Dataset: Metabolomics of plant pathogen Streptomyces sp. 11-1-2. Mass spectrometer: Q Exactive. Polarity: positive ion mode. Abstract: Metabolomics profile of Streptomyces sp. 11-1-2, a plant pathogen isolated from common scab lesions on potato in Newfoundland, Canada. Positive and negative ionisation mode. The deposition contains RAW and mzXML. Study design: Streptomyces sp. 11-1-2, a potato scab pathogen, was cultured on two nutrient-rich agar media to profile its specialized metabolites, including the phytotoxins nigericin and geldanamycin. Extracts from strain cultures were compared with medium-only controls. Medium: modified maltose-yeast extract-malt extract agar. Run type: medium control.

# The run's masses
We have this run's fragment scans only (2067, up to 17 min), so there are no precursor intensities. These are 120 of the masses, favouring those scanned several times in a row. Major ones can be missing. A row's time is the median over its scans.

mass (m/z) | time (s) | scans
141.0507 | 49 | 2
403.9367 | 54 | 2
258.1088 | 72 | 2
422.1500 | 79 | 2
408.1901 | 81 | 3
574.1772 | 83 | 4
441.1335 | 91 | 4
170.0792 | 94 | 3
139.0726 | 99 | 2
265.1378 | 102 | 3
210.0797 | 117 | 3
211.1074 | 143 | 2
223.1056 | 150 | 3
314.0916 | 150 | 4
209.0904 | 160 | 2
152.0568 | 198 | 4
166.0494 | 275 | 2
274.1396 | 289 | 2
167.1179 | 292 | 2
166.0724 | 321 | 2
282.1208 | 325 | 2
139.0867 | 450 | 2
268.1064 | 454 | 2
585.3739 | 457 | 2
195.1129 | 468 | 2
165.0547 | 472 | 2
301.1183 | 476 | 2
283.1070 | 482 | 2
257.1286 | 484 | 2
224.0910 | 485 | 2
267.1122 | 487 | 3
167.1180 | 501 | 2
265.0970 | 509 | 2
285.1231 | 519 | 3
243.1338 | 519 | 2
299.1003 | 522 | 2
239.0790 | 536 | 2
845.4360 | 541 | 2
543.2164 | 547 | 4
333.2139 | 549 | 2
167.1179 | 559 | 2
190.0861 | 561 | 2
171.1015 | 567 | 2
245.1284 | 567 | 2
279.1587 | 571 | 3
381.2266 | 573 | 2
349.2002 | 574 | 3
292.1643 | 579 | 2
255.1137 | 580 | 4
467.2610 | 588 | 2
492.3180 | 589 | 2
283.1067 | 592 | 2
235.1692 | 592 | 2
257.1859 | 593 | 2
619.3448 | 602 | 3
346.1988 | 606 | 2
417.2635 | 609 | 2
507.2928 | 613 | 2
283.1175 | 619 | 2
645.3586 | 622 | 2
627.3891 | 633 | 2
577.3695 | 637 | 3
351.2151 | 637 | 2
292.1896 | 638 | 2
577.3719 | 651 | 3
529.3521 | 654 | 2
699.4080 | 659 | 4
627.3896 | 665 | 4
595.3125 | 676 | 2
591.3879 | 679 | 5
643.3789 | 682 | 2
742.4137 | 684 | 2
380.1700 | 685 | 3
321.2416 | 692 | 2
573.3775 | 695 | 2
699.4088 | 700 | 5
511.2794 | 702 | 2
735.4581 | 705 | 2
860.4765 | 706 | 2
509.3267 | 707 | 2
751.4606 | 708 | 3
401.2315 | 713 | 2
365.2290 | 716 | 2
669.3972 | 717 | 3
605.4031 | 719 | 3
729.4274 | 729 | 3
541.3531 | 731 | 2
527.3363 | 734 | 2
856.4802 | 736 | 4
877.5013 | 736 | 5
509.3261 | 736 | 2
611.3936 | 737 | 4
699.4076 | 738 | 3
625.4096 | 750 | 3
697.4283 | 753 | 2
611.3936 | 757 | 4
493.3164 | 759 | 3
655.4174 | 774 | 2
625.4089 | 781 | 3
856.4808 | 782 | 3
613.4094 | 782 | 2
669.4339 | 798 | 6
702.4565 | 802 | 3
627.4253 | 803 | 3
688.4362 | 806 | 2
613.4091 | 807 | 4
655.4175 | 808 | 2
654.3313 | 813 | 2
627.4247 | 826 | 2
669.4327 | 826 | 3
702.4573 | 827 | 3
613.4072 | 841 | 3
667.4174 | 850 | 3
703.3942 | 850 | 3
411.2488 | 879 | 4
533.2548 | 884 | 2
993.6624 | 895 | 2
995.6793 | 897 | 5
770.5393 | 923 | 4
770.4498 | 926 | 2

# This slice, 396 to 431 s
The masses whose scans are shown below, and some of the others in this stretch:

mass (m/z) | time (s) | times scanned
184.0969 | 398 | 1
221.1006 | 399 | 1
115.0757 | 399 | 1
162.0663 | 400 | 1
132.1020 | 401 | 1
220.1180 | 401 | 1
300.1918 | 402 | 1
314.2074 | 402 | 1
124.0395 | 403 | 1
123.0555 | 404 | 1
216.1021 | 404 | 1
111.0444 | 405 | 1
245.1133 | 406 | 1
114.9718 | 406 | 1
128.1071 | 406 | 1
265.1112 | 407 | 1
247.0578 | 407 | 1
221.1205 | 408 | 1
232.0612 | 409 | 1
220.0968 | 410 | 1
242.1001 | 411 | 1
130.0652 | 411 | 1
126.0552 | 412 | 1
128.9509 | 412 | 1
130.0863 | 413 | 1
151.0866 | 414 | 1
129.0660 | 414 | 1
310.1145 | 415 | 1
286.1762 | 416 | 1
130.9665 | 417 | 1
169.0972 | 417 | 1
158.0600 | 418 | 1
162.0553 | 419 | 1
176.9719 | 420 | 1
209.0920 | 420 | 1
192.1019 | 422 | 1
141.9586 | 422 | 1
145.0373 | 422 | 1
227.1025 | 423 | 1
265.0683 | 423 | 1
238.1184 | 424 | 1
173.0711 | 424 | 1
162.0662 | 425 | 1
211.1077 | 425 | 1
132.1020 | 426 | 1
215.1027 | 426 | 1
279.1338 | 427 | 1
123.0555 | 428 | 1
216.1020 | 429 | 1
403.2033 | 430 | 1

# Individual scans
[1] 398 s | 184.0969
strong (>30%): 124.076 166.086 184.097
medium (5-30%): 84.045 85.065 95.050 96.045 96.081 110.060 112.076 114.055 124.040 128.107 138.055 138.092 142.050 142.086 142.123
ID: The ion is C9H14NO3+. Possibly formed in the source.
Annotated peaks:
- 84.045 C4H6NO+
- 85.065 C5H9O+ loss of C4H5NO2
- 95.050 C6H7O+ loss of C3H7NO2
- 96.045 C5H6NO+ loss of C4H8O2
- 96.081 C6H10N+ loss of C3H4O3
- 110.060 C6H8NO+ loss of C3H6O2
- 112.076 C6H10NO+ loss of C3H4O2
- 114.055 C5H8NO2+ loss of C4H6O
- 124.040 C6H6NO2+ loss of C3H8O
- 124.076 C7H10NO+ loss of C2H4O2
- 128.107 C7H14NO+ loss of C2O2
- 138.055 C7H8NO2+ loss of C2H6O
- 138.092 C8H12NO+ loss of CH2O2
- 142.050 C6H8NO3+ loss of C3H6
- 142.086 C7H12NO2+ loss of C2H2O
- 166.086 C9H12NO2+ loss of H2O
- 184.097 precursor

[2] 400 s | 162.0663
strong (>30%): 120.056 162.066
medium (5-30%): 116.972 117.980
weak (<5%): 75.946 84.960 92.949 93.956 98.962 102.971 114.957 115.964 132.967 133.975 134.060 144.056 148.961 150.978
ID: C8H8N3O+; most likely C8H7N3O as [M+H]+. No structure assigned.
Annotated peaks:
- 120.056 C6H6N3+ loss of C2H2O
- 144.056 C8H6N3+ loss of H2O
- 162.066 precursor

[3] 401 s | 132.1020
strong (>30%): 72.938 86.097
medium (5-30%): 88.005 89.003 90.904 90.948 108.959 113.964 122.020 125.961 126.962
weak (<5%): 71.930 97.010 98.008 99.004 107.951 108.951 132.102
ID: C6H14NO2+; most likely C6H13NO2 as [M+H]+. No structure assigned. Some main peaks are unassigned, so the spectrum may be mixed.

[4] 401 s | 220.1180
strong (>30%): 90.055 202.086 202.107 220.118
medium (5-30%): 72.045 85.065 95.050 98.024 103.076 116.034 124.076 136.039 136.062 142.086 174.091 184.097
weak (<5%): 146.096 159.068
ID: [M+H]+ of C9H17NO5; a weak lead is pantothenic acid, CC(C)(CO)C(O)C(=O)NCCC(=O)O or something close to it.
Annotated peaks:
- 72.045 C3H6NO+
- 85.065 C5H9O+
- 90.055 C3H8NO2+
- 95.050 C6H7O+
- 98.024 C4H4NO2+
- 103.076 C5H11O2+
- 116.034 C4H6NO3+
- 124.076 C7H10NO+
- 136.039 C7H6NO2+
- 142.086 C7H12NO2+ loss of C2H6O3
- 184.097 C9H14NO3+ loss of 2 H2O
- 202.107 C9H16NO4+ loss of H2O
- 220.118 precursor
Structure candidates for C9H17NO5 [M+H]+, most likely first:
- pantothenic acid, CC(C)(CO)C(O)C(=O)NCCC(=O)O 0.25
- other 0.75

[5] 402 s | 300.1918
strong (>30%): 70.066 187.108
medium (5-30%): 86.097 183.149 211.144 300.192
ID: C14H26N3O4+; most likely C14H25N3O4 as [M+H]+. No structure assigned. Class: Carboxylic acids and derivatives.
Annotated peaks:
- 70.066 C4H8N+
- 86.097 C5H12N+
- 183.149 C10H19N2O+
- 187.108 C8H15N2O3+
- 211.144 C11H19N2O2+ loss of C3H7NO2
- 300.192 precursor
Structure candidates for C14H25N3O4 [M+H]+, most likely first:
- Ile-Pro-Ala, CCC(C)C(N)C(=O)N1CCCC1C(=O)NC(C)C(=O)O 0.16
- Leu-Pro-Ala, CC(C)CC(N)C(=O)N1CCCC1C(=O)NC(C)C(=O)O 0.11
- other 0.73

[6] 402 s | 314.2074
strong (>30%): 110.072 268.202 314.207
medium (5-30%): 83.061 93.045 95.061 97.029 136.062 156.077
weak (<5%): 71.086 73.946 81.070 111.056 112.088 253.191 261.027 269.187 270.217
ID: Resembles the [M+H]+ spectrum of a known compound (CCCCCC(CC)NC(Cc1cnc[nH]1)C(=O)O, m/z 268.2020); the precursor differs by +CH2O2. That gives C15H27N3O4 ([M+H]+). The scaffold is a hypothesis.
Annotated peaks:
- 71.086 C5H11+
- 83.061 C4H7N2+
- 93.045 C5H5N2+
- 95.061 C5H7N2+
- 110.072 C5H8N3+
- 112.088 C5H10N3+
- 156.077 C6H10N3O2+
- 268.202 C14H26N3O2+ loss of CH2O2
- 314.207 precursor

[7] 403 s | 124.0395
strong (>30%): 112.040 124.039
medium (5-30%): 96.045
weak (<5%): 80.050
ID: C6H6NO2+; most likely C6H5NO2 as [M+H]+. No structure assigned.
Annotated peaks:
- 80.050 C5H6N+ loss of CO2
- 96.045 C5H6NO+ loss of CO
- 124.039 precursor

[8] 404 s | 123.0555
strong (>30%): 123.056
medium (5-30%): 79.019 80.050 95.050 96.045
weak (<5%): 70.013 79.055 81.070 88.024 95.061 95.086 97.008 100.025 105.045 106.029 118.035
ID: Likely Nicotinamide, NC(=O)c1cccnc1 (C6H6N2O, [M+H]+).
Annotated peaks:
- 79.019 C5H3O+ loss of CH4N2
- 80.050 C5H6N+ loss of HNCO
- 95.061 C5H7N2+ loss of CO
- 96.045 C5H6NO+ loss of HCN
- 105.045 C6H5N2+ loss of H2O
- 106.029 C6H4NO+ loss of NH3
- 123.056 precursor
Structure candidates for C6H6N2O [M+H]+, most likely first:
- Nicotinamide, NC(=O)c1cccnc1 0.83
- other 0.17

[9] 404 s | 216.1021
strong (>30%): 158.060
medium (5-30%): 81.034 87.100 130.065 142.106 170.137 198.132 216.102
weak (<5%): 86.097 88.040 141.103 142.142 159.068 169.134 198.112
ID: The ion is C13H14NO2+.
Annotated peaks:
- 81.034 C5H5O+
- 88.040 C3H6NO2+
- 130.065 C9H8N+ loss of C4H6O2
- 158.060 C10H8NO+ loss of C3H6O
- 216.102 precursor

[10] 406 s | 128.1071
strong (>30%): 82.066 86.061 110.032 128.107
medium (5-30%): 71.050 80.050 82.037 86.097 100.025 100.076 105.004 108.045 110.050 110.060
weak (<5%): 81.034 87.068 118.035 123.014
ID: The ion is C7H14NO+.
Annotated peaks:
- 71.050 C4H7O+ loss of C3H7N
- 80.050 C5H6N+
- 82.066 C5H8N+ loss of C2H6O
- 86.061 C4H8NO+ loss of C3H6
- 86.097 C5H12N+ loss of C2H2O
- 100.076 C5H10NO+ loss of C2H4
- 128.107 precursor

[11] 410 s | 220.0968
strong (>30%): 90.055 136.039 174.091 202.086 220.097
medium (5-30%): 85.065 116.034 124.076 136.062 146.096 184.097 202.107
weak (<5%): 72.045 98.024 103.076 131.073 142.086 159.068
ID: The ion is C12H14NO3+.
Annotated peaks:
- 72.045 C3H6NO+
- 85.065 C5H9O+
- 90.055 C3H8NO2+
- 98.024 C4H4NO2+
- 116.034 C4H6NO3+
- 124.076 C7H10NO+ loss of C5H4O2
- 136.039 C7H6NO2+ loss of C5H8O
- 146.096 C10H12N+ loss of C2H2O3
- 174.091 C11H12NO+ loss of CH2O2
- 202.086 C12H12NO2+ loss of H2O
- 220.097 precursor

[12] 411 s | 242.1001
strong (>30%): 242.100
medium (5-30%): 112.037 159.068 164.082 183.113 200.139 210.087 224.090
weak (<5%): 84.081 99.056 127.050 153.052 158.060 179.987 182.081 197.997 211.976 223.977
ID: The ion is C9H17NNaO5+. This ion alone may not settle the call.

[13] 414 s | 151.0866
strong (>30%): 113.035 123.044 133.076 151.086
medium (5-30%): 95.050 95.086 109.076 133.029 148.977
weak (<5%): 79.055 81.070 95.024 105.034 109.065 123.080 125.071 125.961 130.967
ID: The ion is C8H11N2O+.

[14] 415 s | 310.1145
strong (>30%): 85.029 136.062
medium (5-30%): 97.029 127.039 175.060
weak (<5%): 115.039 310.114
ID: C12H16N5O5+; most likely C12H15N5O5 as [M+H]+. No structure assigned. Class: Purine nucleosides.
Annotated peaks:
- 85.029 C4H5O2+
- 97.029 C5H5O2+
- 127.039 C6H7O3+
- 136.062 C5H6N5+
- 175.060 C7H11O5+
- 310.114 precursor
Structure candidates for C12H15N5O5 [M+H]+, most likely first:
- CC(=O)OC1C(O)C(CO)OC1n1cnc2c(N)ncnc21 0.24
- CC(=O)OC1C(CO)OC(n2cnc3c(N)ncnc32)C1O 0.16
- other 0.60

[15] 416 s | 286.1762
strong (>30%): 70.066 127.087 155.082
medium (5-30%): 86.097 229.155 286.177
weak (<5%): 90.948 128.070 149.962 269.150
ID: C13H24N3O4+; most likely C13H23N3O4 as [M+H]+. No structure assigned.
Annotated peaks:
- 70.066 C4H8N+
- 86.097 C5H12N+
- 127.087 C6H11N2O+
- 155.082 C7H11N2O2+
- 229.155 C11H21N2O3+ loss of C2H3NO
- 286.177 precursor
Structure candidates for C13H23N3O4 [M+H]+, most likely first:
- Gly-Pro-Ile, CCC(C)C(NC(=O)C1CCCN1C(=O)CN)C(=O)O 0.16
- Gly-Pro-Leu, CC(C)CC(NC(=O)C1CCCN1C(=O)CN)C(=O)O 0.10
- other 0.74

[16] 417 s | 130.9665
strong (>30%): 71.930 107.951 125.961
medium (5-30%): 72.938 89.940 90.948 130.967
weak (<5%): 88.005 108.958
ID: Reads as inorganic or metal-containing ion.

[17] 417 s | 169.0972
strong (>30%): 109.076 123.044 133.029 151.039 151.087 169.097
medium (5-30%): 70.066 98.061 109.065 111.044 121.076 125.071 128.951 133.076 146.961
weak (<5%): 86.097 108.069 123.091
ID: C8H13N2O2+; most likely C8H12N2O2 as [M+H]+. No structure assigned.
Annotated peaks:
- 70.066 C4H8N+ loss of C4H5NO2
- 86.097 C5H12N+ loss of C3HNO2
- 98.061 C5H8NO+ loss of C3H5NO
- 109.065 C7H9O+ loss of CH4N2O
- 109.076 C6H9N2+ loss of C2H4O2
- 111.044 C6H7O2+ loss of C2H6N2
- 121.076 C7H9N2+ loss of CH4O2
- 123.044 C7H7O2+ loss of CH6N2
- 123.091 C7H11N2+ loss of CH2O2
- 125.071 C6H9N2O+ loss of C2H4O
- 133.076 C8H9N2+ loss of 2 H2O
- 151.087 C8H11N2O+ loss of H2O
- 169.097 precursor

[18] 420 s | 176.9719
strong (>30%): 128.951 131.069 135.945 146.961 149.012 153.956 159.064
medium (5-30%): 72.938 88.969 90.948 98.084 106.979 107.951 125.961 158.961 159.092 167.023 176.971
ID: Reads as inorganic or metal-containing ion.

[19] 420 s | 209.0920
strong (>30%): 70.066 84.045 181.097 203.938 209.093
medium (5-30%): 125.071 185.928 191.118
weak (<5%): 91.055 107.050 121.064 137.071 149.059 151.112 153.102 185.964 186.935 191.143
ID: The ion is C10H13N2O3+.
Annotated peaks:
- 70.066 C4H8N+
- 84.045 C4H6NO+
- 125.071 C6H9N2O+ loss of C4H4O2
- 181.097 C9H13N2O2+ loss of CO
- 209.093 precursor
Structure candidates, most likely first:
- Cyclo(Pro-Glu), O=C(O)CCC1NC(=O)C2CCCN2C1=O as [M+H-H2O]+ 0.50
- 1,7-diazatricyclo[7.3.0.03,7]dodecane-2,6,8-trione, O=C1C2CCC(=O)N2C(=O)C2CCCN12 as [M+H]+ 0.08
- other 0.42

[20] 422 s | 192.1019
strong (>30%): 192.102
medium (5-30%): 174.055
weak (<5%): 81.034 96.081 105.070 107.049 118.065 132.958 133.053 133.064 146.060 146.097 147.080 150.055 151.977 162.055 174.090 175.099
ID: The ion is C11H14NO2+.
Annotated peaks:
- 81.034 C5H5O+
- 96.081 C6H10N+ loss of C5H4O2
- 105.070 C8H9+ loss of C3H5NO2
- 107.049 C7H7O+ loss of C4H7NO
- 118.065 C8H8N+ loss of C3H6O2
- 133.064 C9H9O+ loss of C2H5NO
- 146.060 C9H8NO+ loss of C2H6O
- 146.097 C10H12N+ loss of CH2O2
- 147.080 C10H11O+ loss of CH3NO
- 150.055 C8H8NO2+ loss of C3H6
- 162.055 C9H8NO2+ loss of C2H6
- 175.099 C11H13NO+•
- 192.102 precursor

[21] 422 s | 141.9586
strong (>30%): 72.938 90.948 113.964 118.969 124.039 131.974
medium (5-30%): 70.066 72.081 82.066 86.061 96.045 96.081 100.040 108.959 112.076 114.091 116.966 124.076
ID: Reads as inorganic or metal-containing ion.

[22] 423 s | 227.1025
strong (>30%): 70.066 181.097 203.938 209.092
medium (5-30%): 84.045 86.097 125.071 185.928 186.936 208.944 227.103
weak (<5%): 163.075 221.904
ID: [M+H]+ of C10H14N2O4; a weak lead is Cyclo(Pro-Glu), O=C(O)CCC1NC(=O)C2CCCN2C1=O or something close to it. Class: Carboxylic acids and derivatives.
Annotated peaks:
- 70.066 C4H8N+
- 84.045 C4H6NO+
- 86.097 C5H12N+
- 125.071 C6H9N2O+
- 181.097 C9H13N2O2+ loss of CH2O2
- 209.092 C10H13N2O3+ loss of H2O
- 227.103 precursor

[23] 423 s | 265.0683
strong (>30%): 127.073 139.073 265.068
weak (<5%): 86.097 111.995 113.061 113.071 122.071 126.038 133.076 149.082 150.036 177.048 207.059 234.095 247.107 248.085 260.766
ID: Ion formula probably C11H14NaO6+.

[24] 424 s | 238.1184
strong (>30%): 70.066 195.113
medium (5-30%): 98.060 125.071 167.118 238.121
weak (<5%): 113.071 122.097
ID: The ion is C11H16N3O3+.
Annotated peaks:
- 70.066 C4H8N+
- 98.060 C5H8NO+
- 125.071 C6H9N2O+
- 167.118 C9H15N2O+ loss of C2HNO2
- 195.113 C10H15N2O2+ loss of HNCO
- 238.121 precursor

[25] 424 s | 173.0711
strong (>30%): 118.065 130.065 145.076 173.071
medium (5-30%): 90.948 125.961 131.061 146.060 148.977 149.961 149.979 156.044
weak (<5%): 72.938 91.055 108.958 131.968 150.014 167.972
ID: The ion is C10H9N2O+.
Annotated peaks:
- 118.065 C8H8N+ loss of C2HNO
- 130.065 C9H8N+ loss of HNCO
- 131.061 C8H7N2+ loss of C2H2O
- 145.076 C9H9N2+ loss of CO
- 146.060 C9H8NO+ loss of HCN
- 156.044 C10H6NO+ loss of NH3
- 173.071 precursor

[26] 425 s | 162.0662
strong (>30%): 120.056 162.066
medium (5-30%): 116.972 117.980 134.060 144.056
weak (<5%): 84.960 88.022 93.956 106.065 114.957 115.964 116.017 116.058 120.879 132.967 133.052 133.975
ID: C8H8N3O+; most likely C8H7N3O as [M+H]+. No structure assigned.
Annotated peaks:
- 120.056 C6H6N3+ loss of C2H2O
- 144.056 C8H6N3+ loss of H2O
- 162.066 precursor

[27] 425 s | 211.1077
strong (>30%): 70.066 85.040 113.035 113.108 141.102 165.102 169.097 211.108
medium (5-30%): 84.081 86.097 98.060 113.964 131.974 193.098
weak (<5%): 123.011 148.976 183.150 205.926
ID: The ion is C10H15N2O3+. Class: Carboxylic acids and derivatives.
Annotated peaks:
- 70.066 C4H8N+
- 84.081 C5H10N+
- 85.040 C3H5N2O+
- 86.097 C5H12N+
- 98.060 C5H8NO+
- 113.035 C4H5N2O2+ loss of C6H10O
- 113.108 C6H13N2+ loss of C4H2O3
- 141.102 C7H13N2O+ loss of C3H2O2
- 165.102 C9H13N2O+ loss of CH2O2
- 169.097 C8H13N2O2+ loss of C2H2O
- 193.098 C10H13N2O2+ loss of H2O
- 211.108 precursor

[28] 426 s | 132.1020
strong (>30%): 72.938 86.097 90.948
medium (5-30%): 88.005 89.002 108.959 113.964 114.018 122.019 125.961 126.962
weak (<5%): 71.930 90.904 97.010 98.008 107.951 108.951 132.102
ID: C6H14NO2+; most likely C6H13NO2 as [M+H]+. No structure assigned. Some main peaks are unassigned, so the spectrum may be mixed.

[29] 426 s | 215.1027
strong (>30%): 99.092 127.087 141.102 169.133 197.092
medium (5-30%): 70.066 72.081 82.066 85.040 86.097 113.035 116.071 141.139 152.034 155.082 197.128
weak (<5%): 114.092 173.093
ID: C9H15N2O4+; most likely C9H14N2O4 as [M+H]+. No structure assigned.
Annotated peaks:
- 70.066 C4H8N+
- 72.081 C4H10N+
- 82.066 C5H8N+
- 85.040 C3H5N2O+
- 86.097 C5H12N+
- 99.092 C5H11N2+
- 113.035 C4H5N2O2+
- 114.092 C6H12NO+
- 116.071 C5H10NO2+ loss of C4H5NO2
- 127.087 C6H11N2O+ loss of C3H4O3
- 141.102 C7H13N2O+ loss of C2H2O3
- 152.034 C7H6NO3+
- 155.082 C7H11N2O2+ loss of C2H4O2
- 173.093 C7H13N2O3+ loss of C2H2O
- 197.092 C9H13N2O3+ loss of H2O

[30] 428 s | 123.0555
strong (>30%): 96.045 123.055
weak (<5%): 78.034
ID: C6H7N2O+; most likely C6H6N2O as [M+H]+. No structure assigned.
Annotated peaks:
- 96.045 C5H6NO+ loss of HCN
- 123.055 precursor
Structure candidates for C6H6N2O [M+H]+, most likely first:
- Nicotinamide, NC(=O)c1cccnc1 0.25
- Picolinamide, NC(=O)c1ccccn1 0.11
- other 0.64

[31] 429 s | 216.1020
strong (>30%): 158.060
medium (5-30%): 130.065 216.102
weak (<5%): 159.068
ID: C13H14NO2+; most likely C13H13NO2 as [M+H]+. No structure assigned.
Annotated peaks:
- 130.065 C9H8N+ loss of C4H6O2
- 158.060 C10H8NO+ loss of C3H6O
- 216.102 precursor

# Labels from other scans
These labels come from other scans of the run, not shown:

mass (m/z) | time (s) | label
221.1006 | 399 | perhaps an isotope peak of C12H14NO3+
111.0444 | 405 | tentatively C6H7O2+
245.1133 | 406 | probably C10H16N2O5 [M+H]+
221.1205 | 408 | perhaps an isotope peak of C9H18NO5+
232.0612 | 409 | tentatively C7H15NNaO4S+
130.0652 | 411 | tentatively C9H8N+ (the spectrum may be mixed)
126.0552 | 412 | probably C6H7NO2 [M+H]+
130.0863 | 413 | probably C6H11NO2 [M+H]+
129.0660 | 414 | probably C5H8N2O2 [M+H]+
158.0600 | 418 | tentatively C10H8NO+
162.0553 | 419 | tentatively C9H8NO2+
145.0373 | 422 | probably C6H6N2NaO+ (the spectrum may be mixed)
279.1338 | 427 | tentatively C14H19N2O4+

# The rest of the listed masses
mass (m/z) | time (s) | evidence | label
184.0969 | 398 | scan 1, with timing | probably [M+H-2H2O]+ of the molecule that gives 220.1180 (tentatively pantothenic acid or an isomer)
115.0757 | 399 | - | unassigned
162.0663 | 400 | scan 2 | probably C8H7N3O [M+H]+
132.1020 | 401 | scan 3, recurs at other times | probably C6H13NO2 [M+H]+ (the spectrum may be mixed) (perhaps background, or a peak's tail)
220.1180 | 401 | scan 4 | tentatively pantothenic acid or an isomer, C9H17NO5 [M+H]+
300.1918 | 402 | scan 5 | probably C14H25N3O4 [M+H]+
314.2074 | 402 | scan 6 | probably C15H27N3O4 [M+H]+
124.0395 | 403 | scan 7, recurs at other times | probably C6H5NO2 [M+H]+ (perhaps background, or a peak's tail)
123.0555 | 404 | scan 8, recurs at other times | likely Nicotinamide, C6H6N2O [M+H]+ (perhaps background, or a peak's tail)
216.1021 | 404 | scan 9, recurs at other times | C13H14NO2+ (perhaps background, or a peak's tail)
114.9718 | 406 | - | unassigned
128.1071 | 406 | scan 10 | C7H14NO+
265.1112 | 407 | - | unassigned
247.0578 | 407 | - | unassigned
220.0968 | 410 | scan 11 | C12H14NO3+
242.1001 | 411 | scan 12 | probably C9H17NNaO5+
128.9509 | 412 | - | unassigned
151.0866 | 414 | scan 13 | probably C8H11N2O+
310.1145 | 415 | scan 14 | probably C12H15N5O5 [M+H]+
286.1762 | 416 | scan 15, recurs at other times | probably C13H23N3O4 [M+H]+ (perhaps background, or a peak's tail)
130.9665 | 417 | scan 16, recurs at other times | probably an inorganic or metal-containing ion (perhaps background, or a peak's tail)
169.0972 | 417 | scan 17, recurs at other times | probably C8H12N2O2 [M+H]+ (perhaps background, or a peak's tail)
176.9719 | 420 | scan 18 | probably an inorganic or metal-containing ion
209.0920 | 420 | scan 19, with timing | probably [M+H-H2O]+ of the molecule that gives 227.1025 (tentatively Cyclo(Pro-Glu) or an isomer)
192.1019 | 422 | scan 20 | C11H14NO2+
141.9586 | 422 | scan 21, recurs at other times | probably an inorganic or metal-containing ion (perhaps background, or a peak's tail)
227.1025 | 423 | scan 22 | tentatively Cyclo(Pro-Glu) or an isomer, C10H14N2O4 [M+H]+
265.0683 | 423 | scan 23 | tentatively C11H14NaO6+
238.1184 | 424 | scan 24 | C11H16N3O3+
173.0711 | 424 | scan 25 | C10H9N2O+
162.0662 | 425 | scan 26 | probably C8H7N3O [M+H]+
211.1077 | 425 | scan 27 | C10H15N2O3+
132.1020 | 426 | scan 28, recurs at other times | probably C6H13NO2 [M+H]+ (the spectrum may be mixed) (perhaps background, or a peak's tail)
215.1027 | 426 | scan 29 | probably C9H14N2O4 [M+H]+
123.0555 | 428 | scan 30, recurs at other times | probably C6H6N2O [M+H]+ (perhaps background, or a peak's tail)
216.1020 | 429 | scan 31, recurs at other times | probably C13H13NO2 [M+H]+ (perhaps background, or a peak's tail)
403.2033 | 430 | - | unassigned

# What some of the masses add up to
- At 401 s, 2 masses probably come from one molecule, tentatively pantothenic acid or an isomer (C9H17NO5): 220.1180 [M+H]+ and 184.0969 [M+H-2H2O]+.
- At 423 s, 2 masses probably come from one molecule, tentatively Cyclo(Pro-Glu) or an isomer (C10H14N2O4): 227.1025 [M+H]+ and 209.0920 [M+H-H2O]+.